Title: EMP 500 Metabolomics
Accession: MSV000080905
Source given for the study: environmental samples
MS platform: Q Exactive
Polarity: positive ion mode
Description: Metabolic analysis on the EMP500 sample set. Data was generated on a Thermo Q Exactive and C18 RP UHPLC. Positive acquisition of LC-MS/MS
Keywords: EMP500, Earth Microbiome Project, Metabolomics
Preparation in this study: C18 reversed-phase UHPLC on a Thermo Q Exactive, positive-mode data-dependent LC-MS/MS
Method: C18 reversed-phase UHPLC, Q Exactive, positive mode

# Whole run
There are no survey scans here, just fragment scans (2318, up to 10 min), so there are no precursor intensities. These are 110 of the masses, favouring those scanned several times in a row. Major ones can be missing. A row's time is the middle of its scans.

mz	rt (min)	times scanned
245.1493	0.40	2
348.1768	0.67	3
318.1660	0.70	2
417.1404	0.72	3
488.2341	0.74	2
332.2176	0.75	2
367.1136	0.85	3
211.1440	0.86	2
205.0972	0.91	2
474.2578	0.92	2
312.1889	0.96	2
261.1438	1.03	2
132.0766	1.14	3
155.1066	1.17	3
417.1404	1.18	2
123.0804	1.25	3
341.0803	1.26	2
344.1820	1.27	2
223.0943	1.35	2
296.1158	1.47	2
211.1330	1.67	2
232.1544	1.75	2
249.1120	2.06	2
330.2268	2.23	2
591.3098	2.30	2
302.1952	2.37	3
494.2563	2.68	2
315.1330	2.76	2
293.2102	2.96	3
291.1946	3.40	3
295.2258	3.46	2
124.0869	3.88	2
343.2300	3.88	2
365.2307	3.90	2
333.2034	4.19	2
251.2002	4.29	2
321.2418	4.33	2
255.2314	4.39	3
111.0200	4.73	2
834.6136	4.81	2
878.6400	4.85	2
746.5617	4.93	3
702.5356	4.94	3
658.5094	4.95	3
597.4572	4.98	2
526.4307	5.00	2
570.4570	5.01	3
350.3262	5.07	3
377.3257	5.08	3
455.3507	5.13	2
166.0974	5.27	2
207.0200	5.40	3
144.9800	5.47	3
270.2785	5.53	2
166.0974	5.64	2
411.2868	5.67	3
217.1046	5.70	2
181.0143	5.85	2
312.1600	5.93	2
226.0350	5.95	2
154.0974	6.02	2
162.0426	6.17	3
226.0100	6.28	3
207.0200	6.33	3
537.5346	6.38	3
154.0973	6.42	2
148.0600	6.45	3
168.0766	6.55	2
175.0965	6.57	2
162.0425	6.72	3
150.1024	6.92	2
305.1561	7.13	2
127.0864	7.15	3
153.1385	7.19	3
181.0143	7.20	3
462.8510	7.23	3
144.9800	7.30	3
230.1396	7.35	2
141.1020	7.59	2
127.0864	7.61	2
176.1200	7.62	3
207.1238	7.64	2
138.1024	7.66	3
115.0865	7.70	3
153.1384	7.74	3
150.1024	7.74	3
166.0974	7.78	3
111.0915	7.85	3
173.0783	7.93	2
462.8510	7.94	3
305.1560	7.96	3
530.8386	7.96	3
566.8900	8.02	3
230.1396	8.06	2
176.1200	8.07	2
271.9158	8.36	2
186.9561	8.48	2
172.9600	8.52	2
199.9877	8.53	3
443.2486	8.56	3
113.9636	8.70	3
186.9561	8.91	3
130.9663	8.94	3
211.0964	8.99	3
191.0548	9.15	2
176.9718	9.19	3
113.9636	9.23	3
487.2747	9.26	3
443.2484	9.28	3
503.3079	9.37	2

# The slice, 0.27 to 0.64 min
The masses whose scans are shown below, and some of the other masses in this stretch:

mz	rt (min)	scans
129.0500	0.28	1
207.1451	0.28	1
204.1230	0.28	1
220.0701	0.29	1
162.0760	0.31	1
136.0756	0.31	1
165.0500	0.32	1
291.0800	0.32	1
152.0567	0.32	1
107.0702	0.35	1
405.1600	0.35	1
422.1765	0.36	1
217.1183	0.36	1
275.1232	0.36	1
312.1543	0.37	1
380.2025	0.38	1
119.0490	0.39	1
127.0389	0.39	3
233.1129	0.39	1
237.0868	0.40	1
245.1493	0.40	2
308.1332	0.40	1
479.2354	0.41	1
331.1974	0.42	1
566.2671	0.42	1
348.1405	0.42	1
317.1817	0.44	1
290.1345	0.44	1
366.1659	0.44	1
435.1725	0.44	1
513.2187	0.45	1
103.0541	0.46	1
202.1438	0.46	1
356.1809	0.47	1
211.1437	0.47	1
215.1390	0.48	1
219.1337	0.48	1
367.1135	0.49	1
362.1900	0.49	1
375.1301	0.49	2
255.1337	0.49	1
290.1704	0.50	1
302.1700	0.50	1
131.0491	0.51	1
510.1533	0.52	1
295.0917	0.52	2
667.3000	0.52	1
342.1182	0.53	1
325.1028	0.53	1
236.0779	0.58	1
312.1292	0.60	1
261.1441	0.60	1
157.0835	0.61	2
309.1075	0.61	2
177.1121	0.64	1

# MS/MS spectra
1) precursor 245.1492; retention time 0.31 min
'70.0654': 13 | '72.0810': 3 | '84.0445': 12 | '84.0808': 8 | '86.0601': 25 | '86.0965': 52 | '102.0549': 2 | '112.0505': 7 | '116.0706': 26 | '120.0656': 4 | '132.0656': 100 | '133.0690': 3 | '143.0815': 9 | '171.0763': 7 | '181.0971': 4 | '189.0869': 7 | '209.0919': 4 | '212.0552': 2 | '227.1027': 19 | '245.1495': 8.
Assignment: Tentatively CC(C)CC(N)C(=O)N1CC(O)CC1C(=O)O or a related isomer (C11H20N2O4, [M+H]+). Likely class: Carboxylic acids and derivatives.
Annotated peaks: 245.1495 = precursor; 189.0869 = C7H13N2O4+ (loss of C4H8); 171.0763 = C7H11N2O3+ (loss of C4H10O); 143.0815 = C6H11N2O2+; 132.0656 = C5H10NO3+; 116.0706 = C5H10NO2+; 86.0965 = C5H12N+; 86.0601 = C4H8NO+; 84.0808 = C5H10N+; 84.0445 = C4H6NO+; 70.0654 = C4H8N+

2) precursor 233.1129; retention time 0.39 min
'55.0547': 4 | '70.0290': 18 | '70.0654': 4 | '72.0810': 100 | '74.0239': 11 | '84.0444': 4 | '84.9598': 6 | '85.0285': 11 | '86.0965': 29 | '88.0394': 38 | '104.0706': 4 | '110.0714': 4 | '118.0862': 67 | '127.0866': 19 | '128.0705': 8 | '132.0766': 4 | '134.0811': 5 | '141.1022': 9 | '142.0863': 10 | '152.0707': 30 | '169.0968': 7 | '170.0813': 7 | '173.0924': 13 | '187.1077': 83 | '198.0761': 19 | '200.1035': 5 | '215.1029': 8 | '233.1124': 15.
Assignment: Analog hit: aspartylleucine | CC(C)CC(NC(=O)C(N)CC(=O)O)C(=O)O | [M+H]+ | delta -14.0157 | -CH2. (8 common, 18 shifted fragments) Likely C9H16N2O5, observed as [M+H]+. The link is tentative.
Annotated peaks: 233.1124 = precursor; 215.1029 = C9H15N2O4+ (loss of H2O); 198.0761 = C9H12NO4+ (loss of H2O + NH3); 187.1077 = C8H15N2O3+ (loss of CH2O2); 173.0924 = C7H13N2O3+ (loss of C2H4O2); 170.0813 = C8H12NO3+ (loss of CH5NO2); 169.0968 = C8H13N2O2+ (loss of CH2O2 + H2O); 152.0707 = C8H10NO2+; 142.0863 = C7H12NO2+ (loss of C2H5NO3); 141.1022 = C7H13N2O+ (loss of C2H4O4); 127.0866 = C6H11N2O+; 118.0862 = C5H12NO2+; 88.0394 = C3H6NO2+; 86.0965 = C5H12N+; 84.0444 = C4H6NO+; 74.0239 = C2H4NO2+; 72.0810 = C4H10N+; 70.0654 = C4H8N+; 70.0290 = C3H4NO+; 55.0547 = C4H7+

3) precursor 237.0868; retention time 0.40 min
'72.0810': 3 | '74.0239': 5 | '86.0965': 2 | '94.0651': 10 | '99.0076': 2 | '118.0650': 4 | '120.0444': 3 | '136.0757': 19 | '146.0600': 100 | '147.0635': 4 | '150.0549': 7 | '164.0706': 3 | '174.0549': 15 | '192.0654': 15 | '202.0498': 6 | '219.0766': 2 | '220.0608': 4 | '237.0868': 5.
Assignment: [M+H]+ of Formylkynurenine (C11H12N2O4); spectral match. NC(CC(=O)c1ccccc1NC=O)C(=O)O. (Organooxygen compounds).
Annotated peaks: 237.0868 = precursor; 220.0608 = C11H10NO4+ (loss of NH3); 202.0498 = C11H8NO3+ (loss of H2O + NH3); 192.0654 = C10H10NO3+ (loss of CH3NO); 174.0549 = C10H8NO2+ (loss of CH5NO2); 164.0706 = C9H10NO2+ from *CC(=O)c1ccccc1NC=O; 150.0549 = C8H8NO2+ from *C(=O)c1ccccc1NC=O; 146.0600 = C9H8NO+ (loss of C2H5NO3); 136.0757 = C8H10NO+; 120.0444 = C7H6NO+ from *c1ccccc1NC=O; 118.0650 = C8H8N+; 99.0076 = C4H3O3+; 94.0651 = C6H8N+; 74.0239 = C2H4NO2+

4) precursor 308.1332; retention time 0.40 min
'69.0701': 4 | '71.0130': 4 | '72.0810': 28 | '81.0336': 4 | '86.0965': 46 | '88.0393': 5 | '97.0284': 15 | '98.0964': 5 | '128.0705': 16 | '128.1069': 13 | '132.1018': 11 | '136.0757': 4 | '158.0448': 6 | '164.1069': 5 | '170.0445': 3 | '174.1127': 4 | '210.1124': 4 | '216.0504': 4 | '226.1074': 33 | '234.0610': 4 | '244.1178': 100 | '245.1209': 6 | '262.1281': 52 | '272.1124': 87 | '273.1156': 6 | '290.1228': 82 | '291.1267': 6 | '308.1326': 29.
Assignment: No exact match. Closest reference: a known compound, CC(C)(C)C(N)C(=O)OCC(=O)C(O)C(O)C(O)CO ([M+H]+ 294.1547), shifted by +13.9793 (+O -H2). (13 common, 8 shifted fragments) Ion C12H22NO8+, neutral C12H21NO8. The scaffold is a hypothesis.
Annotated peaks: 308.1326 = precursor; 290.1228 = C12H20NO7+ (loss of H2O); 272.1124 = C12H18NO6+ (loss of 2 H2O); 262.1281 = C11H20NO6+ (loss of CH2O2); 244.1178 = C11H18NO5+ (loss of CH2O2 + H2O); 226.1074 = C11H16NO4+; 210.1124 = C11H16NO3+; 164.1069 = C10H14NO+; 132.1018 = C6H14NO2+; 128.1069 = C7H14NO+; 98.0964 = C6H12N+; 97.0284 = C5H5O2+; 86.0965 = C5H12N+; 69.0701 = C5H9+

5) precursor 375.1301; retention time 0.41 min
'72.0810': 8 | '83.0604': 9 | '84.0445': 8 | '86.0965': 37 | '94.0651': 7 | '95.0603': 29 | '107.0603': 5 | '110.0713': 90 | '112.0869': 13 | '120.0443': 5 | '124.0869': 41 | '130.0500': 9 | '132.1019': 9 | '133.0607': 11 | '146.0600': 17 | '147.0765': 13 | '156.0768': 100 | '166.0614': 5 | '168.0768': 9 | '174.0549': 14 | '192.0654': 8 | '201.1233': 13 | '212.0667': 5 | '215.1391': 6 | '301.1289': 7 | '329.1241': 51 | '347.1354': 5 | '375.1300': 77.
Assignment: Likely formula C17H18N4O6 ([M+H]+, ion C17H19N4O6+).
Annotated peaks: 375.1300 = precursor; 347.1354 = C16H19N4O5+ (loss of CO); 329.1241 = C16H17N4O4+ (loss of CH2O2); 301.1289 = C15H17N4O3+ (loss of C2H2O3); 212.0667 = C8H10N3O4+; 192.0654 = C10H10NO3+; 174.0549 = C10H8NO2+; 168.0768 = C7H10N3O2+; 166.0614 = C7H8N3O2+; 156.0768 = C6H10N3O2+; 147.0765 = C5H11N2O3+; 146.0600 = C9H8NO+; 133.0607 = C4H9N2O3+; 130.0500 = C5H8NO3+; 124.0869 = C6H10N3+; 120.0443 = C7H6NO+; 112.0869 = C5H10N3+; 110.0713 = C5H8N3+; 107.0603 = C6H7N2+; 95.0603 = C5H7N2+; 94.0651 = C6H8N+; 86.0965 = C5H12N+; 84.0445 = C4H6NO+; 83.0604 = C4H7N2+; 72.0810 = C4H10N+

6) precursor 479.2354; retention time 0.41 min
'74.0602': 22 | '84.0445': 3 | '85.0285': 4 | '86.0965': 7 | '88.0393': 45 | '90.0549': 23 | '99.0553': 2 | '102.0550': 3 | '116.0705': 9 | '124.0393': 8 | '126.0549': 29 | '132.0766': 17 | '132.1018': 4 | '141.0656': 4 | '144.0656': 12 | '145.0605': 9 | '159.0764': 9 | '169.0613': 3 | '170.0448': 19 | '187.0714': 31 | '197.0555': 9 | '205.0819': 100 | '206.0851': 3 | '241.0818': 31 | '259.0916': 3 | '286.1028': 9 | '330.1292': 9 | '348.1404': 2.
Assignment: Fragments with one fitting formula: 159.0764 C6H11N2O3+, 145.0605 C5H9N2O3+, 144.0656 C6H10NO3+, 116.0705 C5H10NO2+, 90.0549 C3H8NO2+, 88.0393 C3H6NO2+, 86.0965 C5H12N+, 74.0602 C3H8NO+.

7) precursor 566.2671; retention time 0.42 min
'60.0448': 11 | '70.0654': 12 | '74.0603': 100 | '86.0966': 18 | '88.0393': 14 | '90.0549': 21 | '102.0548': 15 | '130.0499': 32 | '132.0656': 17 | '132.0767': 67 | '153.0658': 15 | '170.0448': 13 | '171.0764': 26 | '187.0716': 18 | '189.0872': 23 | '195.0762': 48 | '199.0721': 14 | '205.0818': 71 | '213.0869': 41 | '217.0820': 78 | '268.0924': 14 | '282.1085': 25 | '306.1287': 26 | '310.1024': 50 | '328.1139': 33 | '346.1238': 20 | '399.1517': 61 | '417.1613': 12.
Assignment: Fragments with one fitting formula: 171.0764 C7H11N2O3+, 132.0656 C5H10NO3+, 130.0499 C5H8NO3+, 102.0548 C4H8NO2+, 90.0549 C3H8NO2+, 88.0393 C3H6NO2+, 86.0966 C5H12N+, 74.0603 C3H8NO+, 70.0654 C4H8N+, 60.0448 C2H6NO+.

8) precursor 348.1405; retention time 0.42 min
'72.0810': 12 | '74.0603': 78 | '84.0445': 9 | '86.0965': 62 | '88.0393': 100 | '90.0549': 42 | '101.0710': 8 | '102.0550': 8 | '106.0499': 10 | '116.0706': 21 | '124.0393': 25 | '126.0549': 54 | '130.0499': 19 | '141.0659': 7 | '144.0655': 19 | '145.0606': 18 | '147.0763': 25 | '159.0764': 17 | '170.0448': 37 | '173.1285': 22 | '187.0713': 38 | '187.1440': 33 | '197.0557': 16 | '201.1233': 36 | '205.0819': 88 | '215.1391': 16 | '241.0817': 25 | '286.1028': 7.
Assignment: Ion formula probably C13H22N3O8+.
Annotated peaks: 286.1028 = C11H16N3O6+ (loss of C2H6O2); 241.0817 = C10H13N2O5+; 215.1391 = C10H19N2O3+; 205.0819 = C7H13N2O5+; 201.1233 = C9H17N2O3+; 197.0557 = C8H9N2O4+; 187.1440 = C9H19N2O2+; 187.0713 = C7H11N2O4+; 173.1285 = C8H17N2O2+; 170.0448 = C7H8NO4+; 159.0764 = C6H11N2O3+; 147.0763 = C5H11N2O3+; 145.0606 = C5H9N2O3+; 144.0655 = C6H10NO3+; 141.0659 = C6H9N2O2+; 130.0499 = C5H8NO3+; 126.0549 = C6H8NO2+; 124.0393 = C6H6NO2+; 116.0706 = C5H10NO2+; 106.0499 = C3H8NO3+; 102.0550 = C4H8NO2+; 101.0710 = C4H9N2O+; 90.0549 = C3H8NO2+; 88.0393 = C3H6NO2+; 86.0965 = C5H12N+; 84.0445 = C4H6NO+; 74.0603 = C3H8NO+; 72.0810 = C4H10N+

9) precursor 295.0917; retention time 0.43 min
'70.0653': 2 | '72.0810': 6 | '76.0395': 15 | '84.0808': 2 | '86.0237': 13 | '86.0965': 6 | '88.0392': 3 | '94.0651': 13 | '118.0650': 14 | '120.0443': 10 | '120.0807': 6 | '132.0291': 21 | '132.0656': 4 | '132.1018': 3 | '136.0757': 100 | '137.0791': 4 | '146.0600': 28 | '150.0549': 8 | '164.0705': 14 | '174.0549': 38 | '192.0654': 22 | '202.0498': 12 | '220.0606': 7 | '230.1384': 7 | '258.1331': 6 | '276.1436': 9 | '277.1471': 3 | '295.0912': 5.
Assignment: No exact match. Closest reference: Formylkynurenine, NC(CC(=O)c1ccccc1NC=O)C(=O)O ([M+H]+ 237.0870), shifted by +58.0055 (+C2H2O2). 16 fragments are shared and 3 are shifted. Ion C13H15N2O6+, neutral C13H14N2O6. The formula is firmer than the structure.
Annotated peaks: 295.0912 = precursor; 220.0606 = C11H10NO4+ (loss of C2H5NO2); 202.0498 = C11H8NO3+ (loss of C2H7NO3); 192.0654 = C10H10NO3+; 174.0549 = C10H8NO2+; 164.0705 = C9H10NO2+; 150.0549 = C8H8NO2+; 146.0600 = C9H8NO+; 136.0757 = C8H10NO+; 132.0291 = C4H6NO4+; 120.0443 = C7H6NO+; 118.0650 = C8H8N+; 94.0651 = C6H8N+; 84.0808 = C5H10N+; 72.0810 = C4H10N+; 70.0653 = C4H8N+

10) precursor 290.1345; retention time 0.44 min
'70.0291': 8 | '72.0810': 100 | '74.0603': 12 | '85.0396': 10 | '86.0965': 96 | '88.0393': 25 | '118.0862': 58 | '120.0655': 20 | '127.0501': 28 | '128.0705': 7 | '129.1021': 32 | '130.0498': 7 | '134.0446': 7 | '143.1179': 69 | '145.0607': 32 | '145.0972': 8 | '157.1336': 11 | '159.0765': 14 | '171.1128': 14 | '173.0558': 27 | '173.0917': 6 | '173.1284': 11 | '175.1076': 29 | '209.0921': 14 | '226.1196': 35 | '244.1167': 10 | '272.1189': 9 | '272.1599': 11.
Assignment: Tentatively Asp-Gly-Val, CC(C)C(NC(=O)CNC(=O)C(N)CC(=O)O)C(=O)O or a related isomer (C11H19N3O6, [M+H]+).
Annotated peaks: 226.1196 = C10H16N3O3+ (loss of CH2O2 + H2O); 209.0921 = C10H13N2O3+; 175.1076 = C7H15N2O3+; 173.1284 = C8H17N2O2+; 173.0917 = C7H13N2O3+; 173.0558 = C6H9N2O4+; 171.1128 = C8H15N2O2+; 159.0765 = C6H11N2O3+; 157.1336 = C8H17N2O+; 145.0972 = C6H13N2O2+; 145.0607 = C5H9N2O3+; 143.1179 = C7H15N2O+; 134.0446 = C4H8NO4+; 130.0498 = C5H8NO3+; 129.1021 = C6H13N2O+; 128.0705 = C6H10NO2+; 127.0501 = C5H7N2O2+; 120.0655 = C4H10NO3+; 118.0862 = C5H12NO2+; 88.0393 = C3H6NO2+; 86.0965 = C5H12N+; 85.0396 = C3H5N2O+; 74.0603 = C3H8NO+; 72.0810 = C4H10N+; 70.0291 = C3H4NO+

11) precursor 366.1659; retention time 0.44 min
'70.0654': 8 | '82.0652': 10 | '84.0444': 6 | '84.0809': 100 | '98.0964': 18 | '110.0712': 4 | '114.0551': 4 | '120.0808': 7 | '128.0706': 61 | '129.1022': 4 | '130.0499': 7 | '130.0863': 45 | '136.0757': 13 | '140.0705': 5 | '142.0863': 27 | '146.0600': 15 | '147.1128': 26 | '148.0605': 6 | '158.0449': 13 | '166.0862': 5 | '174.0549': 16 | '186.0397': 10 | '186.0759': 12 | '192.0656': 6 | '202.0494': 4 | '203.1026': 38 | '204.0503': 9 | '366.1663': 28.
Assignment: Ion formula probably C17H24N3O6+.
Annotated peaks: 366.1663 = precursor; 204.0503 = C7H10NO6+; 203.1026 = C8H15N2O4+; 192.0656 = C10H10NO3+; 186.0759 = C8H12NO4+; 186.0397 = C7H8NO5+; 174.0549 = C10H8NO2+; 166.0862 = C9H12NO2+; 158.0449 = C6H8NO4+; 148.0605 = C5H10NO4+; 147.1128 = C6H15N2O2+; 146.0600 = C9H8NO+; 142.0863 = C7H12NO2+; 140.0705 = C7H10NO2+; 136.0757 = C8H10NO+; 130.0863 = C6H12NO2+; 130.0499 = C5H8NO3+; 129.1022 = C6H13N2O+; 128.0706 = C6H10NO2+; 120.0808 = C8H10N+; 110.0712 = C5H8N3+; 98.0964 = C6H12N+; 84.0809 = C5H10N+; 84.0444 = C4H6NO+; 82.0652 = C5H8N+; 70.0654 = C4H8N+

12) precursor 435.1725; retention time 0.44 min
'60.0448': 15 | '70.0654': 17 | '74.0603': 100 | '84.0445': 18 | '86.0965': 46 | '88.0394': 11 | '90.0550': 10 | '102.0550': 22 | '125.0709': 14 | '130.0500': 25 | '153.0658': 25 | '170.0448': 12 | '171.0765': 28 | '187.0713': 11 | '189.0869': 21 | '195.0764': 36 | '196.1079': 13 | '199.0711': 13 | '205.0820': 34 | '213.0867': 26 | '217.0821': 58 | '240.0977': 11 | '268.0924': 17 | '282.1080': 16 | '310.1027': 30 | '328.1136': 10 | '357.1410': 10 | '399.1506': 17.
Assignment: Candidate ion formulas, none certain: C16H27N4O10+ 0.15. Precursor loses 2 H2O to 399.1506. Fragments with one fitting formula: 171.0765 C7H11N2O3+, 130.0500 C5H8NO3+, 102.0550 C4H8NO2+, 90.0550 C3H8NO2+, 88.0394 C3H6NO2+, 86.0965 C5H12N+, 84.0445 C4H6NO+, 74.0603 C3H8NO+, 70.0654 C4H8N+, 60.0448 C2H6NO+.

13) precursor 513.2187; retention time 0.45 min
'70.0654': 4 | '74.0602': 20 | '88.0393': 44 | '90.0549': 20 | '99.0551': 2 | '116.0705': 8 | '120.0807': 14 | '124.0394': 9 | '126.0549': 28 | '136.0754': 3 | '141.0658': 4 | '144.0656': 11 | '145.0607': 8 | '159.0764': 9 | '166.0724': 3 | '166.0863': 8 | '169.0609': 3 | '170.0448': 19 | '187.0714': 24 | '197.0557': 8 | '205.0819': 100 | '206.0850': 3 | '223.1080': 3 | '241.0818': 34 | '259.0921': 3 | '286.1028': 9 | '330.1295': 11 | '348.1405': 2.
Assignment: Fragments with one fitting formula: 159.0764 C6H11N2O3+, 145.0607 C5H9N2O3+, 144.0656 C6H10NO3+, 124.0394 C6H6NO2+, 120.0807 C8H10N+, 116.0705 C5H10NO2+, 90.0549 C3H8NO2+, 88.0393 C3H6NO2+, 74.0602 C3H8NO+.

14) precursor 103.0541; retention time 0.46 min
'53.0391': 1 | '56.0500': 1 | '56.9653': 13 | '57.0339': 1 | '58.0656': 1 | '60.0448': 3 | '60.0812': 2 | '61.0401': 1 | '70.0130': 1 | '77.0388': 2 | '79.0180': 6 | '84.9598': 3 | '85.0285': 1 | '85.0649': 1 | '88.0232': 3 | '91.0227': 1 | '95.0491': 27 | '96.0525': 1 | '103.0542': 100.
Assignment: Ion formula C8H7+; adduct and structure open. A better scan would help confirm this.

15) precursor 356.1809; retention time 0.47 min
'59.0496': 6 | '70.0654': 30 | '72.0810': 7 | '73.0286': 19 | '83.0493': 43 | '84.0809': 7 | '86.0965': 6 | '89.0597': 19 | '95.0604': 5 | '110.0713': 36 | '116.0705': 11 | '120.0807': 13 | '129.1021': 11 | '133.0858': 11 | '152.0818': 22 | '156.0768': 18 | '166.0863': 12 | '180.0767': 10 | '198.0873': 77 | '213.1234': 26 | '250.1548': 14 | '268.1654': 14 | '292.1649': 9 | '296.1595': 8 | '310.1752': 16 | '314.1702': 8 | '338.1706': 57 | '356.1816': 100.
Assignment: Likely formula C16H25N3O6 ([M+H]+, ion C16H26N3O6+).
Annotated peaks: 356.1816 = precursor; 338.1706 = C16H24N3O5+ (loss of H2O); 314.1702 = C14H24N3O5+ (loss of C2H2O); 310.1752 = C15H24N3O4+ (loss of CH2O2); 296.1595 = C14H22N3O4+ (loss of C2H4O2); 292.1649 = C15H22N3O3+ (loss of CH2O2 + H2O); 268.1654 = C13H22N3O3+ (loss of C3H4O3); 250.1548 = C13H20N3O2+; 213.1234 = C10H17N2O3+; 198.0873 = C8H12N3O3+; 180.0767 = C8H10N3O2+; 166.0863 = C9H12NO2+; 156.0768 = C6H10N3O2+; 152.0818 = C7H10N3O+; 133.0858 = C6H13O3+; 129.1021 = C6H13N2O+; 120.0807 = C8H10N+; 116.0705 = C5H10NO2+; 110.0713 = C5H8N3+; 95.0604 = C5H7N2+; 89.0597 = C4H9O2+; 86.0965 = C5H12N+; 84.0809 = C5H10N+; 83.0493 = C5H7O+; 73.0286 = C3H5O2+; 72.0810 = C4H10N+; 70.0654 = C4H8N+; 59.0496 = C3H7O+

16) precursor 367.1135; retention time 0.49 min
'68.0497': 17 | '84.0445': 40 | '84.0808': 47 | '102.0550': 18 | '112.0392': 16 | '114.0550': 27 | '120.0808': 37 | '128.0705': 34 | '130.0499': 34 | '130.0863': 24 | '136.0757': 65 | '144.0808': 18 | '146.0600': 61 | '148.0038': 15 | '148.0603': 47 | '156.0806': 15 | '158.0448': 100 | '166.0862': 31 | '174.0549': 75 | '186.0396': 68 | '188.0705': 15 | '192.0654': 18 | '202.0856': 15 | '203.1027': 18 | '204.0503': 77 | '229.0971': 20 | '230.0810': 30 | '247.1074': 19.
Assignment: Likely formula C16H18N2O8 ([M+H]+, ion C16H19N2O8+). Likely class: Carboxylic acids and derivatives.
Annotated peaks: 247.1074 = C13H15N2O3+; 230.0810 = C13H12NO3+; 229.0971 = C13H13N2O2+; 204.0503 = C7H10NO6+; 203.1027 = C8H15N2O4+; 202.0856 = C12H12NO2+; 192.0654 = C10H10NO3+; 188.0705 = C11H10NO2+; 186.0396 = C7H8NO5+; 174.0549 = C10H8NO2+; 166.0862 = C9H12NO2+; 158.0448 = C6H8NO4+; 156.0806 = C11H10N+; 148.0603 = C5H10NO4+; 146.0600 = C9H8NO+; 144.0808 = C10H10N+; 136.0757 = C8H10NO+; 130.0863 = C6H12NO2+; 130.0499 = C5H8NO3+; 128.0705 = C6H10NO2+; 120.0808 = C8H10N+; 114.0550 = C5H8NO2+; 112.0392 = C5H6NO2+; 102.0550 = C4H8NO2+; 84.0808 = C5H10N+; 84.0445 = C4H6NO+; 68.0497 = C4H6N+

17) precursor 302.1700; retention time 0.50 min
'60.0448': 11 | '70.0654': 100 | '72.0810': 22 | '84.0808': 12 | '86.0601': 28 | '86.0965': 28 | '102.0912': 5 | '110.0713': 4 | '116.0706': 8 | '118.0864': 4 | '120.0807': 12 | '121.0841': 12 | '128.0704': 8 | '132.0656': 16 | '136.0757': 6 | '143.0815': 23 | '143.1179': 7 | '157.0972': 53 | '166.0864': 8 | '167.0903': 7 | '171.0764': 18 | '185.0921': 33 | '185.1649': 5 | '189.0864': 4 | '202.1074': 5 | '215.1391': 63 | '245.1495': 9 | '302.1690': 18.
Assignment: Likely formula C13H23N3O5 ([M+H]+, ion C13H24N3O5+). Likely class: Carboxylic acids and derivatives.
Annotated peaks: 302.1690 = precursor; 245.1495 = C11H21N2O4+ (loss of C2H3NO); 215.1391 = C10H19N2O3+ (loss of C3H5NO2); 202.1074 = C9H16NO4+; 185.1649 = C10H21N2O+; 185.0921 = C8H13N2O3+; 171.0764 = C7H11N2O3+; 166.0864 = C9H12NO2+; 157.0972 = C7H13N2O2+; 143.1179 = C7H15N2O+; 143.0815 = C6H11N2O2+; 136.0757 = C8H10NO+; 132.0656 = C5H10NO3+; 128.0704 = C6H10NO2+; 120.0807 = C8H10N+; 118.0864 = C5H12NO2+; 116.0706 = C5H10NO2+; 110.0713 = C5H8N3+; 102.0912 = C5H12NO+; 86.0965 = C5H12N+; 86.0601 = C4H8NO+; 84.0808 = C5H10N+; 72.0810 = C4H10N+; 70.0654 = C4H8N+; 60.0448 = C2H6NO+

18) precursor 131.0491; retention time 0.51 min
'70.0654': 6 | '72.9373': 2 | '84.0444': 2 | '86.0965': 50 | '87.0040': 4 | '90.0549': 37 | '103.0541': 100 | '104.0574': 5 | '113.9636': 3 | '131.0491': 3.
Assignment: Precursor loses CO to 103.0541. Fragments with one fitting formula: 103.0541 C8H7+, 70.0654 C4H8N+.

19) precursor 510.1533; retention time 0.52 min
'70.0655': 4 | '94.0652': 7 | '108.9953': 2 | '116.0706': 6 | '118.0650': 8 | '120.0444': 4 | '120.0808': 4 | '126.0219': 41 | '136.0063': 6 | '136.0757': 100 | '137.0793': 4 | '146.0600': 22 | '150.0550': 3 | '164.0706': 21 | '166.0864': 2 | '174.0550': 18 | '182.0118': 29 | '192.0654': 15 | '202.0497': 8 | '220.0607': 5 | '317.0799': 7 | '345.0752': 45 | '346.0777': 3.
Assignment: Fragments with one fitting formula: 118.0650 C8H8N+, 116.0706 C5H10NO2+, 94.0652 C6H8N+.

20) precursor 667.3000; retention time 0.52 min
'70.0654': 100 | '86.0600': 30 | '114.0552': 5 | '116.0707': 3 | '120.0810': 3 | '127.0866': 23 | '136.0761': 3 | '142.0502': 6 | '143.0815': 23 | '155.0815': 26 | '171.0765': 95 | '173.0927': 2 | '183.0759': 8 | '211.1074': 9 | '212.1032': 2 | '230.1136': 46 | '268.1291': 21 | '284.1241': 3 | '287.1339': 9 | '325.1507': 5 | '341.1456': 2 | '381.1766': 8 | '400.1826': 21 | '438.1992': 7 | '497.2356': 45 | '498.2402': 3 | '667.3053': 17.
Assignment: Fragments with one fitting formula: 171.0765 C7H11N2O3+, 143.0815 C6H11N2O2+, 142.0502 C6H8NO3+, 114.0552 C5H8NO2+, 86.0600 C4H8NO+, 70.0654 C4H8N+.

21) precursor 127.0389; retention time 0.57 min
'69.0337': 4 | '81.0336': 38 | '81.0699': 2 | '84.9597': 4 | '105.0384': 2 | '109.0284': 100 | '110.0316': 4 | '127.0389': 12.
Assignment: Ion formula C6H7O3+; adduct and structure open.
Annotated peaks: 127.0389 = precursor; 109.0284 = C6H5O2+ (loss of H2O); 81.0336 = C5H5O+ (loss of CH2O2); 69.0337 = C4H5O+ (loss of C2H2O2)

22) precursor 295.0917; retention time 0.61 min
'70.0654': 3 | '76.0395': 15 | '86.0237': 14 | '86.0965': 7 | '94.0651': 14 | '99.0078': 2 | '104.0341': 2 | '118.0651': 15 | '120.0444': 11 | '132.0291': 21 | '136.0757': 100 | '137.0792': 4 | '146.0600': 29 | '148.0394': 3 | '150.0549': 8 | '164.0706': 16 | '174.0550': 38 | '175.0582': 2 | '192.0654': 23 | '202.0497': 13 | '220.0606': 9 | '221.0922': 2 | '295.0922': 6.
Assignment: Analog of Formylkynurenine (NC(CC(=O)c1ccccc1NC=O)C(=O)O); mass difference +58.0055, +C2H2O2. (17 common, 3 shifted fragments) Likely C13H14N2O6, observed as [M+H]+. The link is tentative.
Annotated peaks: 295.0922 = precursor; 221.0922 = C11H13N2O3+ (loss of C2H2O3); 220.0606 = C11H10NO4+ (loss of C2H5NO2); 202.0497 = C11H8NO3+ (loss of C2H7NO3); 192.0654 = C10H10NO3+; 174.0550 = C10H8NO2+; 164.0706 = C9H10NO2+; 150.0549 = C8H8NO2+; 148.0394 = C8H6NO2+; 146.0600 = C9H8NO+; 136.0757 = C8H10NO+; 132.0291 = C4H6NO4+; 120.0444 = C7H6NO+; 118.0651 = C8H8N+; 99.0078 = C4H3O3+; 94.0651 = C6H8N+; 70.0654 = C4H8N+

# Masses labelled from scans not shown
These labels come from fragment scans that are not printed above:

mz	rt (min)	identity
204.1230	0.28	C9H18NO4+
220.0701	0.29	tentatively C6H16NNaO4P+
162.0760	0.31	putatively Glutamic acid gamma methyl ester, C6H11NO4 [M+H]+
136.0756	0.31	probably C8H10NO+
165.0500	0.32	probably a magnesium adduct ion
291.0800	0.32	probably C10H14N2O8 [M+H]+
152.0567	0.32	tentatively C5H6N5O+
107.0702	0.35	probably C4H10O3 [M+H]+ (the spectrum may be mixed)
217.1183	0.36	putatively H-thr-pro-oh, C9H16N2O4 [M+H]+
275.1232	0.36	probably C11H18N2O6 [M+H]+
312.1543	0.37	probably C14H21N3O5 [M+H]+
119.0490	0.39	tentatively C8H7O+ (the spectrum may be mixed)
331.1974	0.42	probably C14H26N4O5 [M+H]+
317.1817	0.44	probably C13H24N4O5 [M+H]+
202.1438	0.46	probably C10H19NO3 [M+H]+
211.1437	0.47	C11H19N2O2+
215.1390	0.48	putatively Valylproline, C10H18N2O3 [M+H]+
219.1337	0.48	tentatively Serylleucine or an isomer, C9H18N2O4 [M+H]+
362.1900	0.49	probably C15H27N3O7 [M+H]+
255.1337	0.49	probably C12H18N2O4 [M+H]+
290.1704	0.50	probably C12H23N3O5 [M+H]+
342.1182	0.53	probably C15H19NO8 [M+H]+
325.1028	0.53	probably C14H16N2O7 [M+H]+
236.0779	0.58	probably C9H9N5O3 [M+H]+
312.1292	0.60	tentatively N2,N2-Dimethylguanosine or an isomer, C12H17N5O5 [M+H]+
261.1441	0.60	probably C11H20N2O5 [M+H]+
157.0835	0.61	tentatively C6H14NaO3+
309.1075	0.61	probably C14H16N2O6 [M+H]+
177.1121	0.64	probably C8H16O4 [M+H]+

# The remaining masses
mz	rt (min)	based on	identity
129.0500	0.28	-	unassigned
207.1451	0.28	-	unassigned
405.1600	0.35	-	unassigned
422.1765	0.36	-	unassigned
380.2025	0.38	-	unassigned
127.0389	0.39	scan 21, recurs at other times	C6H7O3+ (perhaps background, or a peak's tail)
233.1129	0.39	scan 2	probably C9H16N2O5 [M+H]+
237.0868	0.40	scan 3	putatively Formylkynurenine, C11H12N2O4 [M+H]+
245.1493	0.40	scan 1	tentatively CC(C)CC(N)C(=O)N1CC(O)CC1C(=O)O or an isomer, C11H20N2O4 [M+H]+
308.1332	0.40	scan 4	probably C12H21NO8 [M+H]+
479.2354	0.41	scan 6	unassigned
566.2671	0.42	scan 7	unassigned
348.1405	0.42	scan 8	tentatively C13H22N3O8+
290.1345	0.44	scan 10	tentatively Asp-Gly-Val or an isomer, C11H19N3O6 [M+H]+
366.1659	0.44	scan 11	tentatively C17H24N3O6+
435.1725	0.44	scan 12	unassigned
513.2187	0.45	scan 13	unassigned
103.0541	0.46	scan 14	probably C8H7+
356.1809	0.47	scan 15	probably C16H25N3O6 [M+H]+
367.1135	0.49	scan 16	probably C16H18N2O8 [M+H]+
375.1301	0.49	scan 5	probably C17H18N4O6 [M+H]+
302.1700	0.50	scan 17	probably C13H23N3O5 [M+H]+
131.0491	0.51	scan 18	unassigned
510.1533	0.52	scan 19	unassigned
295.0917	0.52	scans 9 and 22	probably C13H14N2O6 [M+H]+
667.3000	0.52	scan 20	unassigned